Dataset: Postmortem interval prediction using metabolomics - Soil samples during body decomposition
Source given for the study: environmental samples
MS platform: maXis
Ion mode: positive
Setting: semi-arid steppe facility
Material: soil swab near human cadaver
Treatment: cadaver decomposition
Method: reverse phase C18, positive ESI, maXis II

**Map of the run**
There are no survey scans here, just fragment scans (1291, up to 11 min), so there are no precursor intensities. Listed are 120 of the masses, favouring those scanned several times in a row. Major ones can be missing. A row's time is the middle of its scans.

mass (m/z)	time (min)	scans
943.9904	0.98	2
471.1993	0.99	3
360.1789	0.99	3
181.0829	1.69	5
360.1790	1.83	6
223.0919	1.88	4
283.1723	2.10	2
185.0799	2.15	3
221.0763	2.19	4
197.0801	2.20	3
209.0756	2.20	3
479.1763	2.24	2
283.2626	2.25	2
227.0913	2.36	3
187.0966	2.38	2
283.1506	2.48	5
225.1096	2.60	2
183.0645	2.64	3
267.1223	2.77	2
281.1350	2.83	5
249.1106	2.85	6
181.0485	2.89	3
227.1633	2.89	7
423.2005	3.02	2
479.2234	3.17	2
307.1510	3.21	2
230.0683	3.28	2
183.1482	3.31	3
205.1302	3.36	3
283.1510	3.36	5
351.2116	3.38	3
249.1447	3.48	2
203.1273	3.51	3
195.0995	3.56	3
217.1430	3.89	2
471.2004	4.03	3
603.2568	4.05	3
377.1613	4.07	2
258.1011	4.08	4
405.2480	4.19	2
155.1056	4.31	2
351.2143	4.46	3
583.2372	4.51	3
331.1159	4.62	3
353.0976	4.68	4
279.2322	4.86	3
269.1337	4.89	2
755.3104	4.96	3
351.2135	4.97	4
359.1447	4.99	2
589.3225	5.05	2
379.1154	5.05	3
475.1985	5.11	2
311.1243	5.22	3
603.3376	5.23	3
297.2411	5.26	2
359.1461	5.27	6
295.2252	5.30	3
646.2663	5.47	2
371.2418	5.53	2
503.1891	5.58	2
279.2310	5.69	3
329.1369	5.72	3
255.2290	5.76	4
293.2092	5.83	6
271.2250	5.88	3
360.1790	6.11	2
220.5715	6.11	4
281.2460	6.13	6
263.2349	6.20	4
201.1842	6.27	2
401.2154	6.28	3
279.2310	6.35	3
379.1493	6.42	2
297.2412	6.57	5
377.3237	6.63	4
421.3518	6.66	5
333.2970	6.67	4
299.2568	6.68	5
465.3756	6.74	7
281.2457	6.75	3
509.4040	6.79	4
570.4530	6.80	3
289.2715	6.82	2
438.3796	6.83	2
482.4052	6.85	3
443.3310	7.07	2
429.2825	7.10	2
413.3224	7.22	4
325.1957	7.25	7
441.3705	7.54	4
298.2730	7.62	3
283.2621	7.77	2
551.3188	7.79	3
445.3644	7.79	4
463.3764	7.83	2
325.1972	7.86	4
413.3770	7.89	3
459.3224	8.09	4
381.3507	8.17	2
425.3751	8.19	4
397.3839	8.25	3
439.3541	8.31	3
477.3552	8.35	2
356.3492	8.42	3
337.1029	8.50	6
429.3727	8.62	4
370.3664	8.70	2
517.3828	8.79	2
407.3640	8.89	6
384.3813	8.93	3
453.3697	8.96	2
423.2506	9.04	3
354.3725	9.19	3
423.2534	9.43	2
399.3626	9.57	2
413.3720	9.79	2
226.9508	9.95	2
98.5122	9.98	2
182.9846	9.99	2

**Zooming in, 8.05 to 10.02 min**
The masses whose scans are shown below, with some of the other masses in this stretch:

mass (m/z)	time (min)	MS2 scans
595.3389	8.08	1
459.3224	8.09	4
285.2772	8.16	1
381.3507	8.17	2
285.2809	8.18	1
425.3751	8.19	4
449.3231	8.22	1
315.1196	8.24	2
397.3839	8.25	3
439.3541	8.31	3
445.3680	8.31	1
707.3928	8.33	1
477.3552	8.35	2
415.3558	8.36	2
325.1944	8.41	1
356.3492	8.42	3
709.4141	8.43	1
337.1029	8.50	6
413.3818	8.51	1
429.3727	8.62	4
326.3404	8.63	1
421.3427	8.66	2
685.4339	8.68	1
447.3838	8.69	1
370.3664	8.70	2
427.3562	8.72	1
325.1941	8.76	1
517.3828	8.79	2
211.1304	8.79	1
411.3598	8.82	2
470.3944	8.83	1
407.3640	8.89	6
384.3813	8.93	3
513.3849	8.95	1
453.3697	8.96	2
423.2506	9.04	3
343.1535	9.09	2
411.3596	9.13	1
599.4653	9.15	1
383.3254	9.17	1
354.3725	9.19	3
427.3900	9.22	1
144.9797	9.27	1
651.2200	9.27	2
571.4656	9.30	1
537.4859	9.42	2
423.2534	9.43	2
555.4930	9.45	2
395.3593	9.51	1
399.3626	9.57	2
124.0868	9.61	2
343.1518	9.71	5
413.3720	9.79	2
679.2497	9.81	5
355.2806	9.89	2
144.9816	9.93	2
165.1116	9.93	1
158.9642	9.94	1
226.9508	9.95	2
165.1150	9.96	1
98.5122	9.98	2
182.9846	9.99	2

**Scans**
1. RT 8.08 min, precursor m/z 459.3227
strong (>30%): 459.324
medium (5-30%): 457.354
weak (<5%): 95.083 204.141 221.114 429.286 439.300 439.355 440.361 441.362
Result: Unassigned.

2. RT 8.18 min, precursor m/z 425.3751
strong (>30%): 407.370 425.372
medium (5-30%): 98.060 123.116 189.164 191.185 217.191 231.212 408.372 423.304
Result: Ion formula C30H49O+; adduct and structure open.

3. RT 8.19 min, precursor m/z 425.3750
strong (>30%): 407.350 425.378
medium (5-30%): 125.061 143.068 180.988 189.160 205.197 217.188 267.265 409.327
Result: Ion formula C30H49O+; adduct and structure open. A better scan would help confirm this. Some main peaks are unassigned, so the spectrum may be mixed.

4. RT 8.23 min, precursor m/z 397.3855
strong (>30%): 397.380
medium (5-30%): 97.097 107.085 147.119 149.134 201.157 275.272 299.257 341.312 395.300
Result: By mass alone: 149.134 C11H17+.

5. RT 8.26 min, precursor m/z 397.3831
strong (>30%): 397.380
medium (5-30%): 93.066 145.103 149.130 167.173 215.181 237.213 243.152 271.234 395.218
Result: Not annotated.

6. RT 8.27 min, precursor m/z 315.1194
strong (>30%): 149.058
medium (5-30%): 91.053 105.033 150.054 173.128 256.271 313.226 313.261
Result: Likely Diethylene glycol dibenzoate, O=C(OCCOCCOC(=O)c1ccccc1)c1ccccc1 (C18H18O5, [M+H]+). (p = 0.71).
Peak assignments: 149.058 = C9H9O2+; 105.033 = C7H5O+ benzoyl; 91.053 = C7H7+
Candidates for C18H18O5 [M+H]+, with the chance of each: Diethylene glycol dibenzoate, O=C(OCCOCCOC(=O)c1ccccc1)c1ccccc1 (71%); something else (29%)

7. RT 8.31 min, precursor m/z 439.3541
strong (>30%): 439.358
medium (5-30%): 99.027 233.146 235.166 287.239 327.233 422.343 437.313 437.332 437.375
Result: Ion formula probably C30H47O2+. A better scan would help confirm this.

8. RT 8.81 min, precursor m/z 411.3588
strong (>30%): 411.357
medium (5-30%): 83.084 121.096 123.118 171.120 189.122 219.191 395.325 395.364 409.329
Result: By mass alone: 123.118 C9H15+, 83.084 C6H11+.

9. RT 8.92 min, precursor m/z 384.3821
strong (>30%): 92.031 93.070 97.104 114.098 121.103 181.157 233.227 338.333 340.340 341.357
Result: Ion formula probably C24H50NO2+. A better scan would help confirm this.

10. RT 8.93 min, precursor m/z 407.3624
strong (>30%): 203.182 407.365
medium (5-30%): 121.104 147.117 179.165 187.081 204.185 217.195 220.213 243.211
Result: Ion formula probably C30H47+. A better scan would help confirm this.

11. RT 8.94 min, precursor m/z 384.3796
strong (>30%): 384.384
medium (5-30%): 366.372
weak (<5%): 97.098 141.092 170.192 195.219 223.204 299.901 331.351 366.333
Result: Ion formula probably C24H50NO2+.

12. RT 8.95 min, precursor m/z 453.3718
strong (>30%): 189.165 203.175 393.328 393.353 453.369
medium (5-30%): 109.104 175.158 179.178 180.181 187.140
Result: Ion formula probably C31H49O2+. Some main peaks are unassigned, so the spectrum may be mixed.

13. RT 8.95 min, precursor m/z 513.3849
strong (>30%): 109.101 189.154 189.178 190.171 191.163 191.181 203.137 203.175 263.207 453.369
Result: Neutral losses: C2H4O2 to 453.369.

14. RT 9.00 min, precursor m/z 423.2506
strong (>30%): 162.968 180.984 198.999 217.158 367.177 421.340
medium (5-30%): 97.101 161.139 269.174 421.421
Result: Ion formula probably C20H40O7P+. A better scan would help confirm this.

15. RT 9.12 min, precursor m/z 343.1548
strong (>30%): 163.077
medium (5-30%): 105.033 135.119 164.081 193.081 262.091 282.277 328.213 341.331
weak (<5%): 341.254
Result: Ion formula C20H23O5+; adduct and structure open. A better scan would help confirm this. Some main peaks are unassigned, so the spectrum may be mixed.

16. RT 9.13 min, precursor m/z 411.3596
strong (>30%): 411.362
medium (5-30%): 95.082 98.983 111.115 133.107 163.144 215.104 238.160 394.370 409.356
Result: Ion formula probably C29H47O+. May be an in-source fragment.

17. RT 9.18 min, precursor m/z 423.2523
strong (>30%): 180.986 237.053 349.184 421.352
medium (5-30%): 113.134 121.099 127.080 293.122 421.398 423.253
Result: Ion formula probably C20H40O7P+. A better scan would help confirm this. Some main peaks are unassigned, so the spectrum may be mixed.

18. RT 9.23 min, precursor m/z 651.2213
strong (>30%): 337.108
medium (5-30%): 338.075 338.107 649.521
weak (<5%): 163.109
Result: Ion formula probably C36H36NaO10+. A better scan would help confirm this. (p = 0.77).
Peak assignments: 163.109 = C9H16NaO+

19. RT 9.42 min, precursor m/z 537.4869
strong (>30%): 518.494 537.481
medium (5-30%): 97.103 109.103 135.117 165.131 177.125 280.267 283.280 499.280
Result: Ion formula probably C34H65O4+. This ion alone may not settle the call.

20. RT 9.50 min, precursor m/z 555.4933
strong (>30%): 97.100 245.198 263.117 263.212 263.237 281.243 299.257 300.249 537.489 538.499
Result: Ion formula probably C34H67O5+. A better scan would help confirm this. Some main peaks are unassigned, so the spectrum may be mixed.

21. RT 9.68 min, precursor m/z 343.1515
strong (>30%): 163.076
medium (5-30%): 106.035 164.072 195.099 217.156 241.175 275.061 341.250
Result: [M+H]+ of C20H22O5; best candidate, uncertain: Di(propylene glycol) dibenzoate, CC(COCC(C)OC(=O)c1ccccc1)OC(=O)c1ccccc1. (p = 0.57). Likely class: Benzene and substituted derivatives. A better scan would help confirm this.
Peak assignments: 195.099 = C11H15O3+; 163.076 = C10H11O2+
Candidates for C20H22O5 [M+H]+, with the chance of each: Di(propylene glycol) dibenzoate, CC(COCC(C)OC(=O)c1ccccc1)OC(=O)c1ccccc1 (57%); 2-(2-benzoyloxypropoxy)propyl benzoate, CC(COC(=O)c1ccccc1)OCC(C)OC(=O)c1ccccc1 (10%); 3-(3-benzoyloxypropoxy)propyl benzoate, O=C(OCCCOCCCOC(=O)c1ccccc1)c1ccccc1 (9%); 2-(1-benzoyloxypropan-2-yloxy)propyl benzoate, CC(COC(=O)c1ccccc1)OC(C)COC(=O)c1ccccc1 (8%); something else (16%)

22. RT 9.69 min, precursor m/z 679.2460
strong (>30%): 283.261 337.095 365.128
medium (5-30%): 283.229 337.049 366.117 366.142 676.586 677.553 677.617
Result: Candidate ion formulas, none certain: C29H43O18+, score 0.24.

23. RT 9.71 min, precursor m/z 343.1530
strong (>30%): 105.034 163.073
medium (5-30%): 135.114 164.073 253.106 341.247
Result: Ion formula C20H23O5+; adduct and structure open. A better scan would help confirm this. Some main peaks are unassigned, so the spectrum may be mixed.

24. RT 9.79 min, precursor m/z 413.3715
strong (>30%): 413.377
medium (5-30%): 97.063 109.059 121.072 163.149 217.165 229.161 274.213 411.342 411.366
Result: Ion formula probably C29H49O+. A better scan would help confirm this.

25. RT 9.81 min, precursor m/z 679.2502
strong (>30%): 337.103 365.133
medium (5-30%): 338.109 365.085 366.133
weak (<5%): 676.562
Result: Candidate ion formulas, none certain: C33H43O15+, score 0.09.

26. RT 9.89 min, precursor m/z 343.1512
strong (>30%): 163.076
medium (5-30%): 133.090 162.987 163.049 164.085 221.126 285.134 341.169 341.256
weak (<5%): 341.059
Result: [M+H]+ of C20H22O5; best candidate, uncertain: Di(propylene glycol) dibenzoate, CC(COCC(C)OC(=O)c1ccccc1)OC(=O)c1ccccc1. (p = 0.57). Likely class: Benzene and substituted derivatives. A better scan would help confirm this.
Peak assignments: 163.076 = C10H11O2+
Candidates for C20H22O5 [M+H]+, with the chance of each: Di(propylene glycol) dibenzoate, CC(COCC(C)OC(=O)c1ccccc1)OC(=O)c1ccccc1 (57%); 2-(2-benzoyloxypropoxy)propyl benzoate, CC(COC(=O)c1ccccc1)OCC(C)OC(=O)c1ccccc1 (10%); 3-(3-benzoyloxypropoxy)propyl benzoate, O=C(OCCCOCCCOC(=O)c1ccccc1)c1ccccc1 (9%); 2-(1-benzoyloxypropan-2-yloxy)propyl benzoate, CC(COC(=O)c1ccccc1)OC(C)COC(=O)c1ccccc1 (8%); something else (16%)

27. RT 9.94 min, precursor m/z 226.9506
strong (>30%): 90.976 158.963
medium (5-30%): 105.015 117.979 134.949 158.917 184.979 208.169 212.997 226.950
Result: Reads as salt cluster ion. A better scan would help confirm this. (p = 0.95)

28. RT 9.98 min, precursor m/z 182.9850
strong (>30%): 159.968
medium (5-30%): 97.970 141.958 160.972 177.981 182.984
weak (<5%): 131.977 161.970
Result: Reads as inorganic or metal-containing ion. (p = 0.80)

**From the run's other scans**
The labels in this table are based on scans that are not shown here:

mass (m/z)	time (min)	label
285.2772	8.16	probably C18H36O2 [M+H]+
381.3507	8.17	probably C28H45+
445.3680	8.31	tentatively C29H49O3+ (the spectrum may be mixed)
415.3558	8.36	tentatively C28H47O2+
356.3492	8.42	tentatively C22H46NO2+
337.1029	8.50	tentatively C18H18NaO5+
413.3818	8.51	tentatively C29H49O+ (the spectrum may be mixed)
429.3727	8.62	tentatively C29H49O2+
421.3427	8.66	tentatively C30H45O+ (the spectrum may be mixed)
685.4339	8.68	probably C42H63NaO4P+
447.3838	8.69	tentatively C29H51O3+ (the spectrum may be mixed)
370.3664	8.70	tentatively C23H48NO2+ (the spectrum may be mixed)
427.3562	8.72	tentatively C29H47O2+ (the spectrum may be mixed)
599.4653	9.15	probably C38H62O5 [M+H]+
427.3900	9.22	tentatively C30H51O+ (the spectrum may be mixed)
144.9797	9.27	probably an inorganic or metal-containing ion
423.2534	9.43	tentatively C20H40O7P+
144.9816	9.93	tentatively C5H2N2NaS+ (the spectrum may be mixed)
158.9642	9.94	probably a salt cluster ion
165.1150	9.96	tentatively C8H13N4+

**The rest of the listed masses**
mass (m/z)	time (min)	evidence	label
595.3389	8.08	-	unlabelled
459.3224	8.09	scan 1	unlabelled
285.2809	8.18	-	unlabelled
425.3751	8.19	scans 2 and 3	probably C30H49O+
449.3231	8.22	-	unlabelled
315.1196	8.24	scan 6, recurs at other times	likely Diethylene glycol dibenzoate, C18H18O5 [M+H]+, usually a lab contaminant (perhaps background, or a peak's tail)
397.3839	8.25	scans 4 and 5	unlabelled
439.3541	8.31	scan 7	tentatively C30H47O2+
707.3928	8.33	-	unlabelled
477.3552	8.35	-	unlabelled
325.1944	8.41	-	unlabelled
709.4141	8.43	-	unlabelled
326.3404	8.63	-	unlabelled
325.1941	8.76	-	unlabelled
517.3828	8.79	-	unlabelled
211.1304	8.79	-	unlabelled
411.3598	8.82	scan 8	unlabelled
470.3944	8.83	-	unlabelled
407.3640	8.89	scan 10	tentatively C30H47+
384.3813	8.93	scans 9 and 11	tentatively C24H50NO2+
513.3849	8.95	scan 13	unlabelled
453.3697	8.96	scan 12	tentatively C31H49O2+ (the spectrum may be mixed)
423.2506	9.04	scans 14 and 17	tentatively C20H40O7P+
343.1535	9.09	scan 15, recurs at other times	probably C20H23O5+ (the spectrum may be mixed) (perhaps background, or a peak's tail)
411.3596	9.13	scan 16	tentatively C29H47O+
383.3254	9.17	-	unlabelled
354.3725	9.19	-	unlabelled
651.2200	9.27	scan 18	tentatively C36H36NaO10+
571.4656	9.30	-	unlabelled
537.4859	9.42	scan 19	tentatively C34H65O4+
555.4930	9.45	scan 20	tentatively C34H67O5+ (the spectrum may be mixed)
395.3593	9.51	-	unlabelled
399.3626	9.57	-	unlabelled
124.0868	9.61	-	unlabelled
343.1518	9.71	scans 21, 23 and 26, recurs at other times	tentatively Di(propylene glycol) dibenzoate, C20H22O5 [M+H]+, usually a lab contaminant (perhaps background, or a peak's tail)
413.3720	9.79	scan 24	tentatively C29H49O+
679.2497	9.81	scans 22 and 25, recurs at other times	unlabelled (perhaps background, or a peak's tail)
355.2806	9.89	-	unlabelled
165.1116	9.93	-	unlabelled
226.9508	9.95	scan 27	probably a salt cluster ion
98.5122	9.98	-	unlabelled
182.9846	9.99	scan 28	probably an inorganic or metal-containing ion